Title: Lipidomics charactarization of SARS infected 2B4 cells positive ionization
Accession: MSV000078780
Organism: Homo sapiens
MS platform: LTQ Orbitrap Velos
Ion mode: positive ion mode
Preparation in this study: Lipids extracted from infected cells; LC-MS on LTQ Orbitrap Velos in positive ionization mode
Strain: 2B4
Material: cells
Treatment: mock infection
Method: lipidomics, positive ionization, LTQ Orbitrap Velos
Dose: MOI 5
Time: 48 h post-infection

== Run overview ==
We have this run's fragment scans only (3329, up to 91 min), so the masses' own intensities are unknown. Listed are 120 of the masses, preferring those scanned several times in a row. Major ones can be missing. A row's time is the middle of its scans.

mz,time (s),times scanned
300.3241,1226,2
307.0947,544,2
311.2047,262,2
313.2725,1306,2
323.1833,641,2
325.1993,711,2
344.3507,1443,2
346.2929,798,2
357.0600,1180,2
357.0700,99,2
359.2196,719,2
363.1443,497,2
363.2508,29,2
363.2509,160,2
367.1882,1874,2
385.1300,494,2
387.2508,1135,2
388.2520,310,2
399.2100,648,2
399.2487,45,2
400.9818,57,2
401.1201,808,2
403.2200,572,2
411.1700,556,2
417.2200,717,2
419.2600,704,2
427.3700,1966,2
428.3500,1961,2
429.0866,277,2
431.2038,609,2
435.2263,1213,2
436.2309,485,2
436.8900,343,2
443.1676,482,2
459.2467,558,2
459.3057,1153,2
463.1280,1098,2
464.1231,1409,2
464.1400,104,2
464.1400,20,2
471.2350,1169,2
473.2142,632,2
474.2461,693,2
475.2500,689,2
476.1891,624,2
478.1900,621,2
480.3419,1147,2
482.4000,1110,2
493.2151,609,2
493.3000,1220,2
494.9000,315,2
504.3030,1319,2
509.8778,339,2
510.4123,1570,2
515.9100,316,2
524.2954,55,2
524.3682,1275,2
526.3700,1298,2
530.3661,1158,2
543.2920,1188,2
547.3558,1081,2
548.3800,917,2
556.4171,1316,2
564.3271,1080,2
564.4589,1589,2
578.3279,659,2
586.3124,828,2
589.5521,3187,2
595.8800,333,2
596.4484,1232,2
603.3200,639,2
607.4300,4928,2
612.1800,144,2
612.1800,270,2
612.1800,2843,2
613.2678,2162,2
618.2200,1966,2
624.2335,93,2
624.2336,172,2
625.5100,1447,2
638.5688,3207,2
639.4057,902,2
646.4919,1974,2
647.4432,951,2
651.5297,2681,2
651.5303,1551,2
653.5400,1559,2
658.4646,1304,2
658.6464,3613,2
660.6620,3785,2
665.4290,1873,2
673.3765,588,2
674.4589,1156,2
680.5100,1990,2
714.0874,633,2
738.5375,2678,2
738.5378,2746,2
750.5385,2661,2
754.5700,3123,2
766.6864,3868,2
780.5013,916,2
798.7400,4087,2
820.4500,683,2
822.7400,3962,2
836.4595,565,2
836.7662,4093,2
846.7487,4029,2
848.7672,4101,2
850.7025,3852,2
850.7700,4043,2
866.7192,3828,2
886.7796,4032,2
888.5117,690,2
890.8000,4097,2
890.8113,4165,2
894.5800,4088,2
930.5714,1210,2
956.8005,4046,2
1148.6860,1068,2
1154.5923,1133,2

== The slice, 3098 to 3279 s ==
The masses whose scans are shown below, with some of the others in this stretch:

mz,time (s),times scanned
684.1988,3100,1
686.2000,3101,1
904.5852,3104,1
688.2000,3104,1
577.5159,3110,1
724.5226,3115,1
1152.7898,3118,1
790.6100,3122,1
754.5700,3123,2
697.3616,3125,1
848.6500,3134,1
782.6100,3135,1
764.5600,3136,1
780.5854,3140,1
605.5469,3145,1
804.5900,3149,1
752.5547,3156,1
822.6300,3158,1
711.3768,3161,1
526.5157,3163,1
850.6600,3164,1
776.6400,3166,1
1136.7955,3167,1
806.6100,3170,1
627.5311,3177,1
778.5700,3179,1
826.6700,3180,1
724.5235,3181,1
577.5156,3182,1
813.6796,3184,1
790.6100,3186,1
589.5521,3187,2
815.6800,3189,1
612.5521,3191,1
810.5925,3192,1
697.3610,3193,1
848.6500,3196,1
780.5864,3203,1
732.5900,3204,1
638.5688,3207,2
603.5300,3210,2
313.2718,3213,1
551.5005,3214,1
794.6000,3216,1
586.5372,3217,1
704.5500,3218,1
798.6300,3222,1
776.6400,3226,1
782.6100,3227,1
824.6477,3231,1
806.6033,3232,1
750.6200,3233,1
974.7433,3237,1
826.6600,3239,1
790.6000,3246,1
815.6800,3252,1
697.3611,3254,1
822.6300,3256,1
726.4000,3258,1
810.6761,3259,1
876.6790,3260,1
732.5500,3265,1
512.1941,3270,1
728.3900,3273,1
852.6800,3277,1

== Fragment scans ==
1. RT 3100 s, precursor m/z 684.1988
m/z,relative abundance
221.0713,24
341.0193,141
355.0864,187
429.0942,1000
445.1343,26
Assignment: Likely siloxane background ion. A better scan would help confirm this. (p = 0.93)

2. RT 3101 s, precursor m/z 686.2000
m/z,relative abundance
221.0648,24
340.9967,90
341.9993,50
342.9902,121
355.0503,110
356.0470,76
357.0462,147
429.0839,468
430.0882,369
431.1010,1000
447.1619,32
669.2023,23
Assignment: Likely siloxane background ion. A better scan would help confirm this. (p = 0.90)

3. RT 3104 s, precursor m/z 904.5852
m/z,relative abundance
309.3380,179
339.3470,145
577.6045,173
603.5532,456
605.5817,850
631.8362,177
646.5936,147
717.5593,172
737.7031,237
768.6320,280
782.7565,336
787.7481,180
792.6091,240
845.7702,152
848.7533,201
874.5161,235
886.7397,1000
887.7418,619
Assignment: Tentative composition C47H87NO13P+.

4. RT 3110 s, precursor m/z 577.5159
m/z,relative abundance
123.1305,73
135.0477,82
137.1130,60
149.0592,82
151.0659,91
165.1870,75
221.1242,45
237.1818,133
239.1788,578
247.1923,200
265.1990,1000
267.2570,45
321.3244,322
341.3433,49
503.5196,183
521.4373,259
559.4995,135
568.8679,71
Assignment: Composition C37H69O4+; not identified further. A better scan would help confirm this.

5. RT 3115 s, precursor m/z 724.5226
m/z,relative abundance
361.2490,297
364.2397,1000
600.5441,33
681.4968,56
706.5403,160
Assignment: Tentative composition C41H75NO7P+. A better scan would help confirm this. (p = 0.88).
Assigned peaks:
- 361.2490 C19H38O4P+

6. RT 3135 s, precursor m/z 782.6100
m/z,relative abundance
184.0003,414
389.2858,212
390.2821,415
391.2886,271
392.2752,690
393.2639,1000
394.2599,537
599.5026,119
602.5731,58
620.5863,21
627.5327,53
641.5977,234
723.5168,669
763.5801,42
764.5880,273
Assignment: Tentatively the lipid HexCer 39:2;O4 (C45H85NO10, [M+H-H2O]+). (p = 0.51).
Assigned peaks:
- 184.0003 C7H4O6+•
- 390.2821 C20H40NO6+
- 393.2639 C26H35NO2+•

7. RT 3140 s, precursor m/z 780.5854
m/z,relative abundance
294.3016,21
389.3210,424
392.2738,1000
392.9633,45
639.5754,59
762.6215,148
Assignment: Tentative composition C45H83NO7P+. A better scan would help confirm this.

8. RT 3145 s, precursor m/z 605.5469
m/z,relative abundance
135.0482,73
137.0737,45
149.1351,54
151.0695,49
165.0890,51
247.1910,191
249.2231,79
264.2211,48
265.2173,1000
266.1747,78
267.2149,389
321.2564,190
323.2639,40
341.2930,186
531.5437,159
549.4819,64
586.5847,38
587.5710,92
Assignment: Tentative composition C39H73O4+.

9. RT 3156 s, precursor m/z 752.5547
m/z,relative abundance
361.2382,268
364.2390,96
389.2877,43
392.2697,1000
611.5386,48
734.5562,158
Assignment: Tentative composition C43H79NO7P+. (p = 0.65).
Assigned peaks:
- 361.2382 C25H31NO+•
- 611.5386 C41H71O3+

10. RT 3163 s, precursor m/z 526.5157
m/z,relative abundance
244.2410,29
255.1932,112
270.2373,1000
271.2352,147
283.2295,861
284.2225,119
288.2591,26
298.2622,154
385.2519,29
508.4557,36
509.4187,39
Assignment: Composition C33H68NO3+; not identified further. A better scan would help confirm this.

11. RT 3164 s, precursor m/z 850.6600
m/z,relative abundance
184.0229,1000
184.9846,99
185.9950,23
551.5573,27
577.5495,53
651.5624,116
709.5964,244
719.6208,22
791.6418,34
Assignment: Tentative composition C50H93NO7P+. A better scan would help confirm this.

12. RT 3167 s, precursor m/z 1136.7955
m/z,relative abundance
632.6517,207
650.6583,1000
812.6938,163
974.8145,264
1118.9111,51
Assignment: Ion C60H114NO18+, likely [M+H]+ of C60H113NO18; structure open. A better scan would help confirm this. (p = 0.76).
Candidates for C60H113NO18 [M+H]+, with the chance of each:
- 19% CCCCCCCCCCCCCC=CC(O)C(COC1OC(CO)C(OC2OC(CO)C(OC3OC(CO)C(O)C(O)C3O)C(O)C2O)C(O)C1O)NC(=O)CCCCCCCCCCCCCCCCCCCCCCC
- 5% Gb3Cer d18:0/24:1, CCCCCCCCC=CCCCCCCCCCCCCCC(=O)NC(COC1OC(CO)C(OC2OC(CO)C(OC3OC(CO)C(O)C(O)C3O)C(O)C2O)C(O)C1O)C(O)CCCCCCCCCCCCCCC
- 4% CCCCCCCCCCCCCC=CC(O)C(COC1OC(CO)C(O)C(OC2OC(CO)C(O)C(O)C2O)C1OC1OC(CO)C(O)C(O)C1O)NC(=O)CCCCCCCCCCCCCCCCCCCCCCC
- 4% iGb3Cer d18:0/24:1, CCCCCCCCC=CCCCCCCCCCCCCCC(=O)NC(COC1OC(CO)C(OC2OC(CO)C(O)C(OC3OC(CO)C(O)C(O)C3O)C2O)C(O)C1O)C(O)CCCCCCCCCCCCCCC
- 68% other
Assigned peaks:
- 650.6583 C46H84N+
- 812.6938 C48H94NO8+
- 974.8145 C56H112NO11+

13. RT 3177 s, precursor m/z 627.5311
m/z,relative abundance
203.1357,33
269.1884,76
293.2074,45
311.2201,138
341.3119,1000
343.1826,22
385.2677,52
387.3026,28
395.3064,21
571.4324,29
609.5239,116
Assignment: Composition C41H71O4+; not identified further. A better scan would help confirm this. Some main peaks are unassigned, so the spectrum may be mixed.

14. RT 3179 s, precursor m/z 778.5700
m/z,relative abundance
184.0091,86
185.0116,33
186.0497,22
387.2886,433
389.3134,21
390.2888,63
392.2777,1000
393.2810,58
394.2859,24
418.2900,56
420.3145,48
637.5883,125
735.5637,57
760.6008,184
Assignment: Tentative composition C45H81NO7P+. (p = 0.70).
Assigned peaks:
- 387.2886 C25H39O3+
- 392.2777 C23H38NO4+
- 637.5883 C44H77O2+
- 735.5637 C44H80O6P+

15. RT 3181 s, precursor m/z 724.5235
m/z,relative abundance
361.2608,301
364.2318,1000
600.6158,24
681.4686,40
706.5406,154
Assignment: Composition C41H75NO7P+; not identified further. A better scan would help confirm this.

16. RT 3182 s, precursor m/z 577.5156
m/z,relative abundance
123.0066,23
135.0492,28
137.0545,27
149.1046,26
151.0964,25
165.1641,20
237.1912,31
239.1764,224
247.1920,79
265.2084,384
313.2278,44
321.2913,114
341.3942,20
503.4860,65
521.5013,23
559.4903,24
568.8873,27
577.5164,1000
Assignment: Tentative composition C37H69O4+. A better scan would help confirm this.

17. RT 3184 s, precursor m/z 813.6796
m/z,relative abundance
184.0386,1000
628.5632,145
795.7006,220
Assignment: Ion C47H94N2O6P+, likely [M+H]+ of C47H93N2O6P; structure open. (p = 0.81).
Assigned peaks:
- 184.0386 C11H6NO2+

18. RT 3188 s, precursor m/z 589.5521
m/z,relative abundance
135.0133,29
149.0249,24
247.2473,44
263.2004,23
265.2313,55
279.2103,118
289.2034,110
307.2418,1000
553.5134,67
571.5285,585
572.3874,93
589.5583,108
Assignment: Composition C39H73O3+; not identified further. A better scan would help confirm this.

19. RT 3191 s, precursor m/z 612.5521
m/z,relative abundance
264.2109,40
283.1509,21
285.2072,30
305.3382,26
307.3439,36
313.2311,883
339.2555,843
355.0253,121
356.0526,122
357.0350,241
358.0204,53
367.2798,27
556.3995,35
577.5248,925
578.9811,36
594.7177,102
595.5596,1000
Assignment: Tentative composition C37H74NO5+. Some main peaks are unassigned, so the spectrum may be mixed.

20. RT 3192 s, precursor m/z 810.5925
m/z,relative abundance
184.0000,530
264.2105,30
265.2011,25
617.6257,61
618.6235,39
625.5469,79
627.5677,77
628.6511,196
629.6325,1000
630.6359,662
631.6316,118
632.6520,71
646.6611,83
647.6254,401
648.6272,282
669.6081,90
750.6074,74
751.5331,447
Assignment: Tentative composition C46H85NO8P+. A better scan would help confirm this.

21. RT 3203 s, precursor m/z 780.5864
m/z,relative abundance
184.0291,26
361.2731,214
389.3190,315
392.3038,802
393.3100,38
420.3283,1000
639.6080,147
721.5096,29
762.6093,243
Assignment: Tentative composition C45H83NO7P+.

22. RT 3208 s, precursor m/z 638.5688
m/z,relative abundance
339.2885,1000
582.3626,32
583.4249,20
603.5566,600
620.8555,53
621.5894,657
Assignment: Tentative composition C39H76NO5+. (p = 0.73).
Assigned peaks:
- 339.2885 C21H39O3+
- 603.5566 C39H73NO3+•

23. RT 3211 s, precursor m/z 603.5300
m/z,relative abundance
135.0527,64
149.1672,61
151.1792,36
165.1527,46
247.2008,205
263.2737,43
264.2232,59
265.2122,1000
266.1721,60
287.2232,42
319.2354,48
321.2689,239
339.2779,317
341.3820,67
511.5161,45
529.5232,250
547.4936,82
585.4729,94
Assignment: Tentative composition C39H71O4+. A better scan would help confirm this. Some main peaks are unassigned, so the spectrum may be mixed.

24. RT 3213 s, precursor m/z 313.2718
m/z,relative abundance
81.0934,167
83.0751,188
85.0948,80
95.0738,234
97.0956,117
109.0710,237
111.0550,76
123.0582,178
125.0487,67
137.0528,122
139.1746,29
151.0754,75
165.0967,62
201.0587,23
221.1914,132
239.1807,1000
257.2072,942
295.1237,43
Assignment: Tentative composition C19H37O3+. A better scan would help confirm this. Some main peaks are unassigned, so the spectrum may be mixed.

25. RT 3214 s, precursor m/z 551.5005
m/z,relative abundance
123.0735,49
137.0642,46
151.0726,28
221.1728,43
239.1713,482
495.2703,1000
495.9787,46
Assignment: Composition C35H67O4+; not identified further. A better scan would help confirm this.

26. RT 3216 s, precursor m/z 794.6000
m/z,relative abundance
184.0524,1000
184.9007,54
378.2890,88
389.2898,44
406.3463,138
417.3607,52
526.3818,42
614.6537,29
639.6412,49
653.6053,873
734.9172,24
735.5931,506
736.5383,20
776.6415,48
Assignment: Tentative composition C46H85NO7P+. A better scan would help confirm this.

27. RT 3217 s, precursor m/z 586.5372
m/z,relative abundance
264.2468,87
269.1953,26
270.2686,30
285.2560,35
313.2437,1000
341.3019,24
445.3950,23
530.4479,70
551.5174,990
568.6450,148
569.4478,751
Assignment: Tentative composition C35H72NO5+. Some main peaks are unassigned, so the spectrum may be mixed.

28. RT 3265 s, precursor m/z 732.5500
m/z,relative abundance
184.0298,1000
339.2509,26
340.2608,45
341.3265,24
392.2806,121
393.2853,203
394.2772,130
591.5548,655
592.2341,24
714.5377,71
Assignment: Tentative composition C40H79NO8P+. (p = 0.79).
Assigned peaks:
- 393.2853 C23H39NO4+•
- 714.5377 C40H77NO7P+

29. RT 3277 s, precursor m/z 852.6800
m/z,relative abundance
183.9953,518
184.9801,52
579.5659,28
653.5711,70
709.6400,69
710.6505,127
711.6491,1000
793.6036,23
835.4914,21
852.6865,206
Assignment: Ion C50H95NO7P+, likely [M+H]+ of C50H94NO7P; structure open. A better scan would help confirm this. (p = 0.72).
Assigned peaks:
- 710.6505 C44H89NO3P+
- 852.6865 precursor

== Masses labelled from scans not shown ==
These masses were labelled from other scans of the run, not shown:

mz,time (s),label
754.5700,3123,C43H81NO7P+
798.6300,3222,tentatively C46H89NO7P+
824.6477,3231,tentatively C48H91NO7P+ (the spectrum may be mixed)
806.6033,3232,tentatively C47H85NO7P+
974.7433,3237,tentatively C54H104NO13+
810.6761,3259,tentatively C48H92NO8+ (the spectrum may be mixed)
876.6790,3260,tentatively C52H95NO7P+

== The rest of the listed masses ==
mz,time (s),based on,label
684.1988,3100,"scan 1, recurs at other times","probably a siloxane background ion (perhaps background, or a peak's tail)"
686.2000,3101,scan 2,probably a siloxane background ion
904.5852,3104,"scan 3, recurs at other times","tentatively C47H87NO13P+ (perhaps background, or a peak's tail)"
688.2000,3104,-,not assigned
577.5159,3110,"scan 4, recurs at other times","probably C37H69O4+ (perhaps background, or a peak's tail)"
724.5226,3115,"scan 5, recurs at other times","tentatively C41H75NO7P+ (perhaps background, or a peak's tail)"
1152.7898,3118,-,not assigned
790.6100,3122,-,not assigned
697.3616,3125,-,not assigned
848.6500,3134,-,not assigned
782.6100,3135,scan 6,"tentatively HexCer 39:2;O4, C45H85NO10 [M+H-H2O]+"
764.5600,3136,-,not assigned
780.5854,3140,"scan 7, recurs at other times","tentatively C45H83NO7P+ (perhaps background, or a peak's tail)"
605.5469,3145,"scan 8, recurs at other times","tentatively C39H73O4+ (perhaps background, or a peak's tail)"
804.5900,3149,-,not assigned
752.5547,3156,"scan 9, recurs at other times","tentatively C43H79NO7P+ (perhaps background, or a peak's tail)"
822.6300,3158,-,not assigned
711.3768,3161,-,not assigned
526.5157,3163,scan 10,probably C33H68NO3+
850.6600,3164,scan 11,tentatively C50H93NO7P+
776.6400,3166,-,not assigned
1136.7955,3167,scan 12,probably C60H113NO18 [M+H]+
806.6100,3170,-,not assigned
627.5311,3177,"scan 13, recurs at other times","probably C41H71O4+ (the spectrum may be mixed) (perhaps background, or a peak's tail)"
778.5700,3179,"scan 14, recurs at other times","tentatively C45H81NO7P+ (perhaps background, or a peak's tail)"
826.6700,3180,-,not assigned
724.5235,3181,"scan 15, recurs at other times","probably C41H75NO7P+ (perhaps background, or a peak's tail)"
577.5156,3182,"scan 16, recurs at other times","tentatively C37H69O4+ (perhaps background, or a peak's tail)"
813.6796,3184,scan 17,probably C47H93N2O6P [M+H]+
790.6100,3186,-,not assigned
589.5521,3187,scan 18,probably C39H73O3+
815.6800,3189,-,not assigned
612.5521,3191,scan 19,tentatively C37H74NO5+ (the spectrum may be mixed)
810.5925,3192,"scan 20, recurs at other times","tentatively C46H85NO8P+ (perhaps background, or a peak's tail)"
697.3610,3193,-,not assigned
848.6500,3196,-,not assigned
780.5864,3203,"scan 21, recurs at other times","tentatively C45H83NO7P+ (perhaps background, or a peak's tail)"
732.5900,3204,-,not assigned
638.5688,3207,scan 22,tentatively C39H76NO5+
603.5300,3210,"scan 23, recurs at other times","tentatively C39H71O4+ (the spectrum may be mixed) (perhaps background, or a peak's tail)"
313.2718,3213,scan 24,tentatively C19H37O3+ (the spectrum may be mixed)
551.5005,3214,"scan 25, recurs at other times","probably C35H67O4+ (perhaps background, or a peak's tail)"
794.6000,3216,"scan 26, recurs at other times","tentatively C46H85NO7P+ (perhaps background, or a peak's tail)"
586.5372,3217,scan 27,tentatively C35H72NO5+ (the spectrum may be mixed)
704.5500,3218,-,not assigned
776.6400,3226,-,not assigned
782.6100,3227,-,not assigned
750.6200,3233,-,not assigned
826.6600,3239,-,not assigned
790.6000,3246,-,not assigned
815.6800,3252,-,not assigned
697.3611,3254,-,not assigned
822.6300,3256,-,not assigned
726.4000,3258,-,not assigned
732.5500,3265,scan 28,tentatively C40H79NO8P+
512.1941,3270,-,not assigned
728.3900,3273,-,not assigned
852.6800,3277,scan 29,probably C50H94NO7P [M+H]+